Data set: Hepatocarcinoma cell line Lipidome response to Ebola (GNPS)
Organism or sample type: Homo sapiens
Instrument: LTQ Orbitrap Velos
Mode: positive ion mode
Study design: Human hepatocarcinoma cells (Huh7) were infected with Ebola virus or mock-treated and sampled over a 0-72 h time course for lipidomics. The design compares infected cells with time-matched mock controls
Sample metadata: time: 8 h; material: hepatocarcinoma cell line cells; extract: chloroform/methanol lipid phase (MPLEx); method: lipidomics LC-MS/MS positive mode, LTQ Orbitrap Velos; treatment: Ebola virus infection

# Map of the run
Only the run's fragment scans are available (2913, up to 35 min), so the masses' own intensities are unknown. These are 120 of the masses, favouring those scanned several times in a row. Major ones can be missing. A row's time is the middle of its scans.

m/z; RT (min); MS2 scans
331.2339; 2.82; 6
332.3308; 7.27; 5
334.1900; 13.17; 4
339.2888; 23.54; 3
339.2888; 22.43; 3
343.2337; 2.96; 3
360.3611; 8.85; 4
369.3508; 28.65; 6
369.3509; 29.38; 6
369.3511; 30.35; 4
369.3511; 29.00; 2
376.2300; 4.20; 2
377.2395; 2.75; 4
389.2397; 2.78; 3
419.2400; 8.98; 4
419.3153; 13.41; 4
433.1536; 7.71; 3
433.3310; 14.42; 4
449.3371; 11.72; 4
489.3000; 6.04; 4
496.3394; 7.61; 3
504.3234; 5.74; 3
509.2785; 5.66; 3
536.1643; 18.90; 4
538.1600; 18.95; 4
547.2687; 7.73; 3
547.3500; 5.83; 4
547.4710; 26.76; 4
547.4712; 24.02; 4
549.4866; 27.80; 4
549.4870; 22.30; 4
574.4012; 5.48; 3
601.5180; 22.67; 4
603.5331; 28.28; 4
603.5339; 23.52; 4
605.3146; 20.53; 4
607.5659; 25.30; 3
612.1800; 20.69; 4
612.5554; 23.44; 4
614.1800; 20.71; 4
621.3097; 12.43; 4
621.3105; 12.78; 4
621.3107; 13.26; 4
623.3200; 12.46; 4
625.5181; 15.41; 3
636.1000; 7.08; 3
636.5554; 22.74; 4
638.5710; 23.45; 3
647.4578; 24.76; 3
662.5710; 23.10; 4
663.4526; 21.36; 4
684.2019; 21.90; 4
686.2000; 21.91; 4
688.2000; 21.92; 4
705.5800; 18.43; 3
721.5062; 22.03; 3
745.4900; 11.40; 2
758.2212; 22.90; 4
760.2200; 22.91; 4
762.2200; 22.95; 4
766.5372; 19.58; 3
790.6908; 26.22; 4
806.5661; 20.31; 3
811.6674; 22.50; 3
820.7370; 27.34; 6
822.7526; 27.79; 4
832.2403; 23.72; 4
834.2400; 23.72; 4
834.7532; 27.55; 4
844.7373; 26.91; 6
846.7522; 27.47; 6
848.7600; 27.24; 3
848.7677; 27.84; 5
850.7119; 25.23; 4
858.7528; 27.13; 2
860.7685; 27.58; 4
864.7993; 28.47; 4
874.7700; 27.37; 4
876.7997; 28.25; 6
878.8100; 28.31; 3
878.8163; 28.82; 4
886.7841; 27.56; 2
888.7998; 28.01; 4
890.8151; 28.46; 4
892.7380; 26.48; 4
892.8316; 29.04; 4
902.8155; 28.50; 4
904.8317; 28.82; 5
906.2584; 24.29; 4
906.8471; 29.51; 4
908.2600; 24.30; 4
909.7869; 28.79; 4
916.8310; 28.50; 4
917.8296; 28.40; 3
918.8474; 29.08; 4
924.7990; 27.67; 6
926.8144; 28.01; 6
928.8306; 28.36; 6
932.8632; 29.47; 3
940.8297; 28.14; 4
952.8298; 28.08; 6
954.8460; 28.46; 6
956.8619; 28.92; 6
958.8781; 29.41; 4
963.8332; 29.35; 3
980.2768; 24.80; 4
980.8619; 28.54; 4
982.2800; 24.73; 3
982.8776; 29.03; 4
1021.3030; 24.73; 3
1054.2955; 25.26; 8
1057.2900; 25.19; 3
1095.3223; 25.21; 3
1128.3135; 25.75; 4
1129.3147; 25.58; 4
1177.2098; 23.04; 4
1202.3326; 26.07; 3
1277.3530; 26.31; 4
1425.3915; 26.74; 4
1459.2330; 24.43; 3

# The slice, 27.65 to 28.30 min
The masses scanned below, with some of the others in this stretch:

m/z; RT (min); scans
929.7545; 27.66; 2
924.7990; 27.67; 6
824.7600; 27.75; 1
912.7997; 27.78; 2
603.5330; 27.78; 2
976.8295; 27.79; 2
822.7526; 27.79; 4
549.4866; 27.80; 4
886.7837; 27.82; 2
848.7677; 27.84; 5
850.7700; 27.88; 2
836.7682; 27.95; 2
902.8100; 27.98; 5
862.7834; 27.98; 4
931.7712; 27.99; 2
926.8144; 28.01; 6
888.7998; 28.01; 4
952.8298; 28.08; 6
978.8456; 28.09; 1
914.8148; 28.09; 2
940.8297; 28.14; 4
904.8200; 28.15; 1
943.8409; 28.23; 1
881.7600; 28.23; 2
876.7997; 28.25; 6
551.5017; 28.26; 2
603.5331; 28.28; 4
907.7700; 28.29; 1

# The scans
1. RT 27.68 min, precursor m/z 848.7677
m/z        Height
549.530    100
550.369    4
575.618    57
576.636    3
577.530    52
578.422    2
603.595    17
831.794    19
Ion formula C53H102NO6+; adduct and structure open. A better scan would help confirm this.

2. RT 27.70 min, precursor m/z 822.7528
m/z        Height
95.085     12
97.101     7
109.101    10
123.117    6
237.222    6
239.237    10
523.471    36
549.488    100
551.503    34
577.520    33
triacylglycerol; TG 48:1; C51H96O6; [M+NH4]+.
Peak formulas, by exact mass: 95.085 C7H11+; 97.101 C7H13+; 109.101 C8H13+; 123.117 C9H15+; 237.222 C16H29O+; 239.237 C16H31O+; 523.471 C33H63O4+; 549.488 C35H65O4+; 551.503 C35H67O4+; 577.520 C37H69O4+

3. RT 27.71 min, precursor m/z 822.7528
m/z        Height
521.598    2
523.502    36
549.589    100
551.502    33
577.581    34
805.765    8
Ion formula probably C51H100NO6+.

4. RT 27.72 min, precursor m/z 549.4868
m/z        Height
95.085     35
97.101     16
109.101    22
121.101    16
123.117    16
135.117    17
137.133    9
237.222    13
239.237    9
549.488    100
Ion formula C35H65O4+; adduct and structure open.
Peak formulas, by exact mass: 95.085 C7H11+; 97.101 C7H13+; 109.101 C8H13+; 121.101 C9H13+; 123.117 C9H15+; 135.117 C10H15+; 137.133 C10H17+; 237.222 C16H29O+; 239.237 C16H31O+; 549.488 C35H65O4+ (precursor)

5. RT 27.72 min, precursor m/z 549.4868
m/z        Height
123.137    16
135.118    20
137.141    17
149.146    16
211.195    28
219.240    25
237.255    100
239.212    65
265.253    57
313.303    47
Ion formula probably C35H65O4+.

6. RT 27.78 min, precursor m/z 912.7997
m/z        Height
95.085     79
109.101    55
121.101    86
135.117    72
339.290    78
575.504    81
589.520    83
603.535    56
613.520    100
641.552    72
triacylglycerol; TG 55:5; C58H102O6; [M+NH4]+. Sum composition; the individual chains are not resolved.
Peak formulas, by exact mass: 95.085 C7H11+; 109.101 C8H13+; 121.101 C9H13+; 135.117 C10H15+; 339.290 C21H39O3+; 575.504 C37H67O4+; 589.520 C38H69O4+; 603.535 C39H71O4+; 613.520 C40H69O4+; 641.552 C42H73O4+

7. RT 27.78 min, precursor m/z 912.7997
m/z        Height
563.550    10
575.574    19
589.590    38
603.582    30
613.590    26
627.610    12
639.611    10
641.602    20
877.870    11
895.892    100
Ion formula probably C58H106NO6+.

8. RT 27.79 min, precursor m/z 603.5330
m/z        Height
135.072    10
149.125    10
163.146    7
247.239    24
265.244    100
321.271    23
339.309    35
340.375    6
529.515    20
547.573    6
Ion formula probably C39H71O4+. A better scan would help confirm this. Much of the strong signal is not assigned to this ion.

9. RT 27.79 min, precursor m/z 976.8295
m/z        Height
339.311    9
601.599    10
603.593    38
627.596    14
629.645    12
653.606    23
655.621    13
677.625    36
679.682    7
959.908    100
Ion formula probably C63H110NO6+. Likely class: Glycerolipids.
Peak formulas, by exact mass: 627.596 C42H77NO2+•; 653.606 C41H81O5+; 655.621 C41H83O5+; 677.625 C47H81O2+

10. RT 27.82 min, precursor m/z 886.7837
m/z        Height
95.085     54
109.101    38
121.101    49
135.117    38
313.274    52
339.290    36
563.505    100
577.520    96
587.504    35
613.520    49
Lipid: TG 53:4 (C56H100O6, [M+NH4]+).
Peak formulas, by exact mass: 95.085 C7H11+; 109.101 C8H13+; 121.101 C9H13+; 135.117 C10H15+; 313.274 C19H37O3+; 339.290 C21H39O3+; 563.505 C36H67O4+; 577.520 C37H69O4+; 587.504 C38H67O4+; 613.520 C40H69O4+

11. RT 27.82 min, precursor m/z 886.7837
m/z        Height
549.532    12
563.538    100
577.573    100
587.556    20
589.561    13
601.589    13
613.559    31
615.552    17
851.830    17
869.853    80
Ion formula probably C56H104NO6+.

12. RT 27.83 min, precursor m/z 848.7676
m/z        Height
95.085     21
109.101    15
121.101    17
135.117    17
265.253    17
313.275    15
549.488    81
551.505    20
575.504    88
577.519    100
Lipid: TG 50:2 (C53H98O6, [M+NH4]+). Only the total of carbons and double bonds is known.
Peak formulas, by exact mass: 95.085 C7H11+; 109.101 C8H13+; 121.101 C9H13+; 135.117 C10H15+; 265.253 C18H33O+; 313.275 C19H37O3+; 549.488 C35H65O4+; 551.505 C35H67O4+; 575.504 C37H67O4+; 577.519 C37H69O4+

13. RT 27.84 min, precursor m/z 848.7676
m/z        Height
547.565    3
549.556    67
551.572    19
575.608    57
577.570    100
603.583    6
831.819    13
Ion formula C53H102NO6+; adduct and structure open. A better scan would help confirm this.

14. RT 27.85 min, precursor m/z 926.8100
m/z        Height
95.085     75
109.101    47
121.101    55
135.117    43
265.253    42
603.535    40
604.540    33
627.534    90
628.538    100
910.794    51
Ion formula C59H108NO6+; adduct and structure open.
Peak formulas, by exact mass: 95.085 C7H11+; 109.101 C8H13+; 121.101 C9H13+; 135.117 C10H15+; 265.253 C18H33O+; 603.535 C39H71O4+; 604.540 C39H72O4+•; 627.534 C41H71O4+

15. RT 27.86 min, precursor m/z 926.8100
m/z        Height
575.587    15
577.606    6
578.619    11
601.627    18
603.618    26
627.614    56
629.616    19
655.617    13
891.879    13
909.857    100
Ion formula probably C59H106NO6+. What was isolated is the M+2 isotope of that ion.

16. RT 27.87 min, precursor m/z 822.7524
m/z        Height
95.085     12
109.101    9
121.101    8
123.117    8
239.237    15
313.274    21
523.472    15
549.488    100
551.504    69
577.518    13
Level 3: TG 48:1 | C51H96O6 | [M+NH4]+.
Peak formulas, by exact mass: 95.085 C7H11+; 109.101 C8H13+; 121.101 C9H13+; 123.117 C9H15+; 239.237 C16H31O+; 313.274 C19H37O3+; 523.472 C33H63O4+; 549.488 C35H65O4+; 551.504 C35H67O4+; 577.518 C37H69O4+

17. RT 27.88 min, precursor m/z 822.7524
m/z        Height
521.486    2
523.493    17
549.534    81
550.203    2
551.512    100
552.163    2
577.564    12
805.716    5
Ion formula probably C51H100NO6+. A better scan would help confirm this.

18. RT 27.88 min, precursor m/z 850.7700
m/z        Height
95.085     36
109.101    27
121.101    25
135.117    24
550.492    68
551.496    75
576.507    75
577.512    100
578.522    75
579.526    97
Fragments with one fitting formula: 135.117 C10H15+, 121.101 C9H13+, 109.101 C8H13+, 95.085 C7H11+.

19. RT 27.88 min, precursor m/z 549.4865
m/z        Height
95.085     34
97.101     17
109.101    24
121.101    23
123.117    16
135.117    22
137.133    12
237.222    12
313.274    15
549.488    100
Ion formula C35H65O4+; adduct and structure open. Likely class: Glycerolipids.
Peak formulas, by exact mass: 95.085 C7H11+; 97.101 C7H13+; 109.101 C8H13+; 121.101 C9H13+; 123.117 C9H15+; 135.117 C10H15+; 137.133 C10H17+; 237.222 C16H29O+; 313.274 C19H37O3+; 549.488 C35H65O4+ (precursor)

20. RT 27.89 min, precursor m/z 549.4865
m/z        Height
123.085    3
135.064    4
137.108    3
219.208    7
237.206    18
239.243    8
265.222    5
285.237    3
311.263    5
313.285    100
Ion formula C35H65O4+; adduct and structure open. A better scan would help confirm this. Much of the strong signal is not assigned to this ion.

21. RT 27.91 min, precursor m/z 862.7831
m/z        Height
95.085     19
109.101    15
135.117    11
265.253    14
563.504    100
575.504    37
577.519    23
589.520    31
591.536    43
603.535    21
Lipid: TG 51:2 (C54H100O6, [M+NH4]+). Sum composition; the individual chains are not resolved.
Peak formulas, by exact mass: 95.085 C7H11+; 109.101 C8H13+; 135.117 C10H15+; 265.253 C18H33O+; 563.504 C36H67O4+; 575.504 C37H67O4+; 577.519 C37H69O4+; 589.520 C38H69O4+; 591.536 C38H71O4+; 603.535 C39H71O4+

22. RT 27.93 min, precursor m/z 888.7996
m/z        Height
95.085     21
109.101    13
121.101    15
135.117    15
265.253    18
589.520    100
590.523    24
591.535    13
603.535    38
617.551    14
Lipid: TG 53:3 (C56H102O6, [M+NH4]+).
Peak formulas, by exact mass: 95.085 C7H11+; 109.101 C8H13+; 121.101 C9H13+; 135.117 C10H15+; 265.253 C18H33O+; 589.520 C38H69O4+; 591.535 C38H71O4+; 603.535 C39H71O4+; 617.551 C40H73O4+

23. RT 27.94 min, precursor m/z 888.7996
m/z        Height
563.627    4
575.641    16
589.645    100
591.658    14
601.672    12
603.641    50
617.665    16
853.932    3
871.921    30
Ion formula probably C56H106NO6+.

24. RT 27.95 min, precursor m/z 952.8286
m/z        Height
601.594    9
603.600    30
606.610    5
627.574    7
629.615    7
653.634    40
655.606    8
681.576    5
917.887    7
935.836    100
Ion formula probably C61H110NO6+. A better scan would help confirm this.

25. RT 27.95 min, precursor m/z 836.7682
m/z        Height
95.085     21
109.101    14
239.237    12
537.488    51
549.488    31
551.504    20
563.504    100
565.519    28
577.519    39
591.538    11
Lipid: TG 49:1 (C52H98O6, [M+NH4]+).
Peak formulas, by exact mass: 95.085 C7H11+; 109.101 C8H13+; 239.237 C16H31O+; 537.488 C34H65O4+; 549.488 C35H65O4+; 551.504 C35H67O4+; 563.504 C36H67O4+; 565.519 C36H69O4+; 577.519 C37H69O4+; 591.538 C38H71O4+

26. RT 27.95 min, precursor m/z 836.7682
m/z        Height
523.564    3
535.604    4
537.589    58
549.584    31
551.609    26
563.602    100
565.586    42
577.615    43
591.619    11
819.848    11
Ion formula C52H102NO6+; adduct and structure open. A better scan would help confirm this.

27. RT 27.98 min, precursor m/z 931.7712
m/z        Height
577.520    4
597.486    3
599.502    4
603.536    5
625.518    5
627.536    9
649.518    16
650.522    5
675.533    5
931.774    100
C59H104NaO6+; most likely C59H104O6 as [M+Na]+. No structure assigned.
Peak formulas, by exact mass: 577.520 C37H69O4+; 603.536 C39H71O4+; 627.536 C41H71O4+; 675.533 C43H72NaO4+; 931.774 C59H104NaO6+ (precursor)

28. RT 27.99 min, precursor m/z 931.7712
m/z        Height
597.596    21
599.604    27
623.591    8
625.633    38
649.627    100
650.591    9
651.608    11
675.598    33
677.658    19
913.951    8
C59H104NaO6+; most likely C59H104O6 as [M+Na]+. No structure assigned. A better scan would help confirm this.

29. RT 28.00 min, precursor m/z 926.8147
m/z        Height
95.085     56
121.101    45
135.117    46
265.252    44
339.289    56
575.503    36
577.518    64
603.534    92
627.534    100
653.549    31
Appears at about the same time as scan 27, and the two masses fit one molecule, C59H104O6, as [M+Na]+ there and [M+NH4]+ here. triacylglycerol; TG 56:5; C59H104O6; [M+NH4]+. Only the total of carbons and double bonds is known.
Peak formulas, by exact mass: 95.085 C7H11+; 121.101 C9H13+; 135.117 C10H15+; 265.252 C18H33O+; 339.289 C21H39O3+; 575.503 C37H67O4+; 577.518 C37H69O4+; 603.534 C39H71O4+; 627.534 C41H71O4+; 653.549 C43H73O4+

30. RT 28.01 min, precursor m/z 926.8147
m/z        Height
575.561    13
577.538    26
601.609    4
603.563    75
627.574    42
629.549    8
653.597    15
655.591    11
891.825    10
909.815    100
Elutes with scan 27, and together they fit one molecule, C59H104O6, as [M+Na]+ there and [M+NH4]+ here. That would make the ion C59H108NO6+.

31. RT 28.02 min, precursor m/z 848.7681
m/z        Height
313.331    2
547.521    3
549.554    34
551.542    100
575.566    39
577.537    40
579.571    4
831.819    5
Ion formula C53H102NO6+; adduct and structure open. A better scan would help confirm this.
Peak formulas, by exact mass: 551.542 C36H71O3+; 579.571 C38H75O3+

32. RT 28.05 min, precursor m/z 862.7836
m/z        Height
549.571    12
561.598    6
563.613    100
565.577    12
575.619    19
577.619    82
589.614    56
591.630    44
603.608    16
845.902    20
Ion formula probably C54H104NO6+.
Peak formulas, by exact mass: 561.598 C39H77O+; 563.613 C39H79O+; 603.608 C41H79O2+

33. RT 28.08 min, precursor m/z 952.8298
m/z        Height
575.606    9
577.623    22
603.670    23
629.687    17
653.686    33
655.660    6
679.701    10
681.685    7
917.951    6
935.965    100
Ion formula probably C61H110NO6+.

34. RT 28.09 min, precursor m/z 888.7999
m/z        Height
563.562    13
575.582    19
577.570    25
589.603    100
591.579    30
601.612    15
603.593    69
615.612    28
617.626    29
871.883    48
Ion formula C56H106NO6+; adduct and structure open. A better scan would help confirm this.

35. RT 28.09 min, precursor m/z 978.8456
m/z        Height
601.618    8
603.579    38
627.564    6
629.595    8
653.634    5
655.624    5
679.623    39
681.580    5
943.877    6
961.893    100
Ion formula probably C63H112NO6+. Much of the strong signal is not assigned to this ion.

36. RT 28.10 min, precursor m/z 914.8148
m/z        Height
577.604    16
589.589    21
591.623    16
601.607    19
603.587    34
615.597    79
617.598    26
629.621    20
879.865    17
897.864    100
Ion formula probably C58H108NO6+.

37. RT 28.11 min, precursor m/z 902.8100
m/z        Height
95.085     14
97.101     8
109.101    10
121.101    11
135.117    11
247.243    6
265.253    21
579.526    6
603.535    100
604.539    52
Ion formula probably C57H108NO6+.
Peak formulas, by exact mass: 95.085 C7H11+; 97.101 C7H13+; 109.101 C8H13+; 121.101 C9H13+; 135.117 C10H15+; 247.243 C18H31+; 265.253 C18H33O+; 603.535 C39H71O4+

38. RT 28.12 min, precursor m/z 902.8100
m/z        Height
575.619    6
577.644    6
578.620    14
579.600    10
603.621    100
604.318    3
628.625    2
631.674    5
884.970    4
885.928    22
Ion formula probably C57H108NO6+.

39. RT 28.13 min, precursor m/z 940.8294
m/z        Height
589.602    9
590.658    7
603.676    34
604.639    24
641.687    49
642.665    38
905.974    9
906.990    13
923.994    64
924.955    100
Ion formula probably C60H110NO6+. A better scan would help confirm this. Much of the strong signal is not assigned to this ion.

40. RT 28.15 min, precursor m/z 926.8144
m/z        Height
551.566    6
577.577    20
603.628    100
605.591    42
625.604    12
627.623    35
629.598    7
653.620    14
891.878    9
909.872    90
Comes out with scan 27, and the two masses fit one molecule, C59H104O6, as [M+Na]+ there and [M+NH4]+ here. The ion is then C59H108NO6+.

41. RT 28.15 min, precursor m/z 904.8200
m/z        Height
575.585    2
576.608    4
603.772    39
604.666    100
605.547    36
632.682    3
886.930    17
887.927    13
Ion formula C57H108NO6+; adduct and structure open. What was isolated is the M+2 isotope of that ion.

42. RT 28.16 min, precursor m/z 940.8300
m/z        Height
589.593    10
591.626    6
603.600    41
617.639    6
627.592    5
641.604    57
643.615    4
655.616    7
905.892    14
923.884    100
Ion formula probably C60H110NO6+. A better scan would help confirm this. Much of the strong signal is not assigned to this ion.

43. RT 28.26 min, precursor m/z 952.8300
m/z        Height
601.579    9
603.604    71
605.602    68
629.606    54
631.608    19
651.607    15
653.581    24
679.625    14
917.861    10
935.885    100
Ion formula probably C61H110NO6+.

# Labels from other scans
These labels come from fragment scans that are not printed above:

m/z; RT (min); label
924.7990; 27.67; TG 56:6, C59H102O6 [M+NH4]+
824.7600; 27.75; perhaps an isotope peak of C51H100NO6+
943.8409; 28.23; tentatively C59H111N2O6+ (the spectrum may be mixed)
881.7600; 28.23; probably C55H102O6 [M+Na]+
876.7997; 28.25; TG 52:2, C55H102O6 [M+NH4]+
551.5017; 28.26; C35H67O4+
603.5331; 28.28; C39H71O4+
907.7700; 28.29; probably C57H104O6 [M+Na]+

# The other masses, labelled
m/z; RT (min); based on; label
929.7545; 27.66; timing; probably [M+Na]+ of the molecule that gives 924.7990 (TG 56:6)
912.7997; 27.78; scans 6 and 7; TG 55:5, C58H102O6 [M+NH4]+
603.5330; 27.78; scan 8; tentatively C39H71O4+ (the spectrum may be mixed)
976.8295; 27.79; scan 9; tentatively C63H110NO6+
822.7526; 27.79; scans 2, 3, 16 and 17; TG 48:1, C51H96O6 [M+NH4]+
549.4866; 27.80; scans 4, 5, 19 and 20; C35H65O4+
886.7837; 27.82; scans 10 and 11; TG 53:4, C56H100O6 [M+NH4]+
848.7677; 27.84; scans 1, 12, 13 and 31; TG 50:2, C53H98O6 [M+NH4]+
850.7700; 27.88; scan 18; unlabelled
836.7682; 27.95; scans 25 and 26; TG 49:1, C52H98O6 [M+NH4]+
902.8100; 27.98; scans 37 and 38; tentatively C57H108NO6+
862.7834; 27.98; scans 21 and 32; TG 51:2, C54H100O6 [M+NH4]+
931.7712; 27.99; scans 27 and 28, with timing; probably [M+Na]+ of the molecule that gives 926.8144 (TG 56:5)
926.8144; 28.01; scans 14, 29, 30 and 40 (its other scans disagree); TG 56:5, C59H104O6 [M+NH4]+
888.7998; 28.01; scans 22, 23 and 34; TG 53:3, C56H102O6 [M+NH4]+
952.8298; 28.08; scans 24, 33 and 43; tentatively C61H110NO6+
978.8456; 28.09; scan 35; tentatively C63H112NO6+ (the spectrum may be mixed)
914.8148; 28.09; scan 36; tentatively C58H108NO6+
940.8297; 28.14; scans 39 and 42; tentatively C60H110NO6+ (the spectrum may be mixed)
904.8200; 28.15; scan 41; perhaps an isotope peak of C57H108NO6+

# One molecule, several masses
- At 27.67 min, 2 masses probably come from one molecule, TG 56:6 (C59H102O6): 924.7990 [M+NH4]+ and 929.7545 [M+Na]+.
- At 28.01 min, 2 masses probably come from one molecule, TG 56:5 (C59H104O6): 926.8144 [M+NH4]+ and 931.7712 [M+Na]+.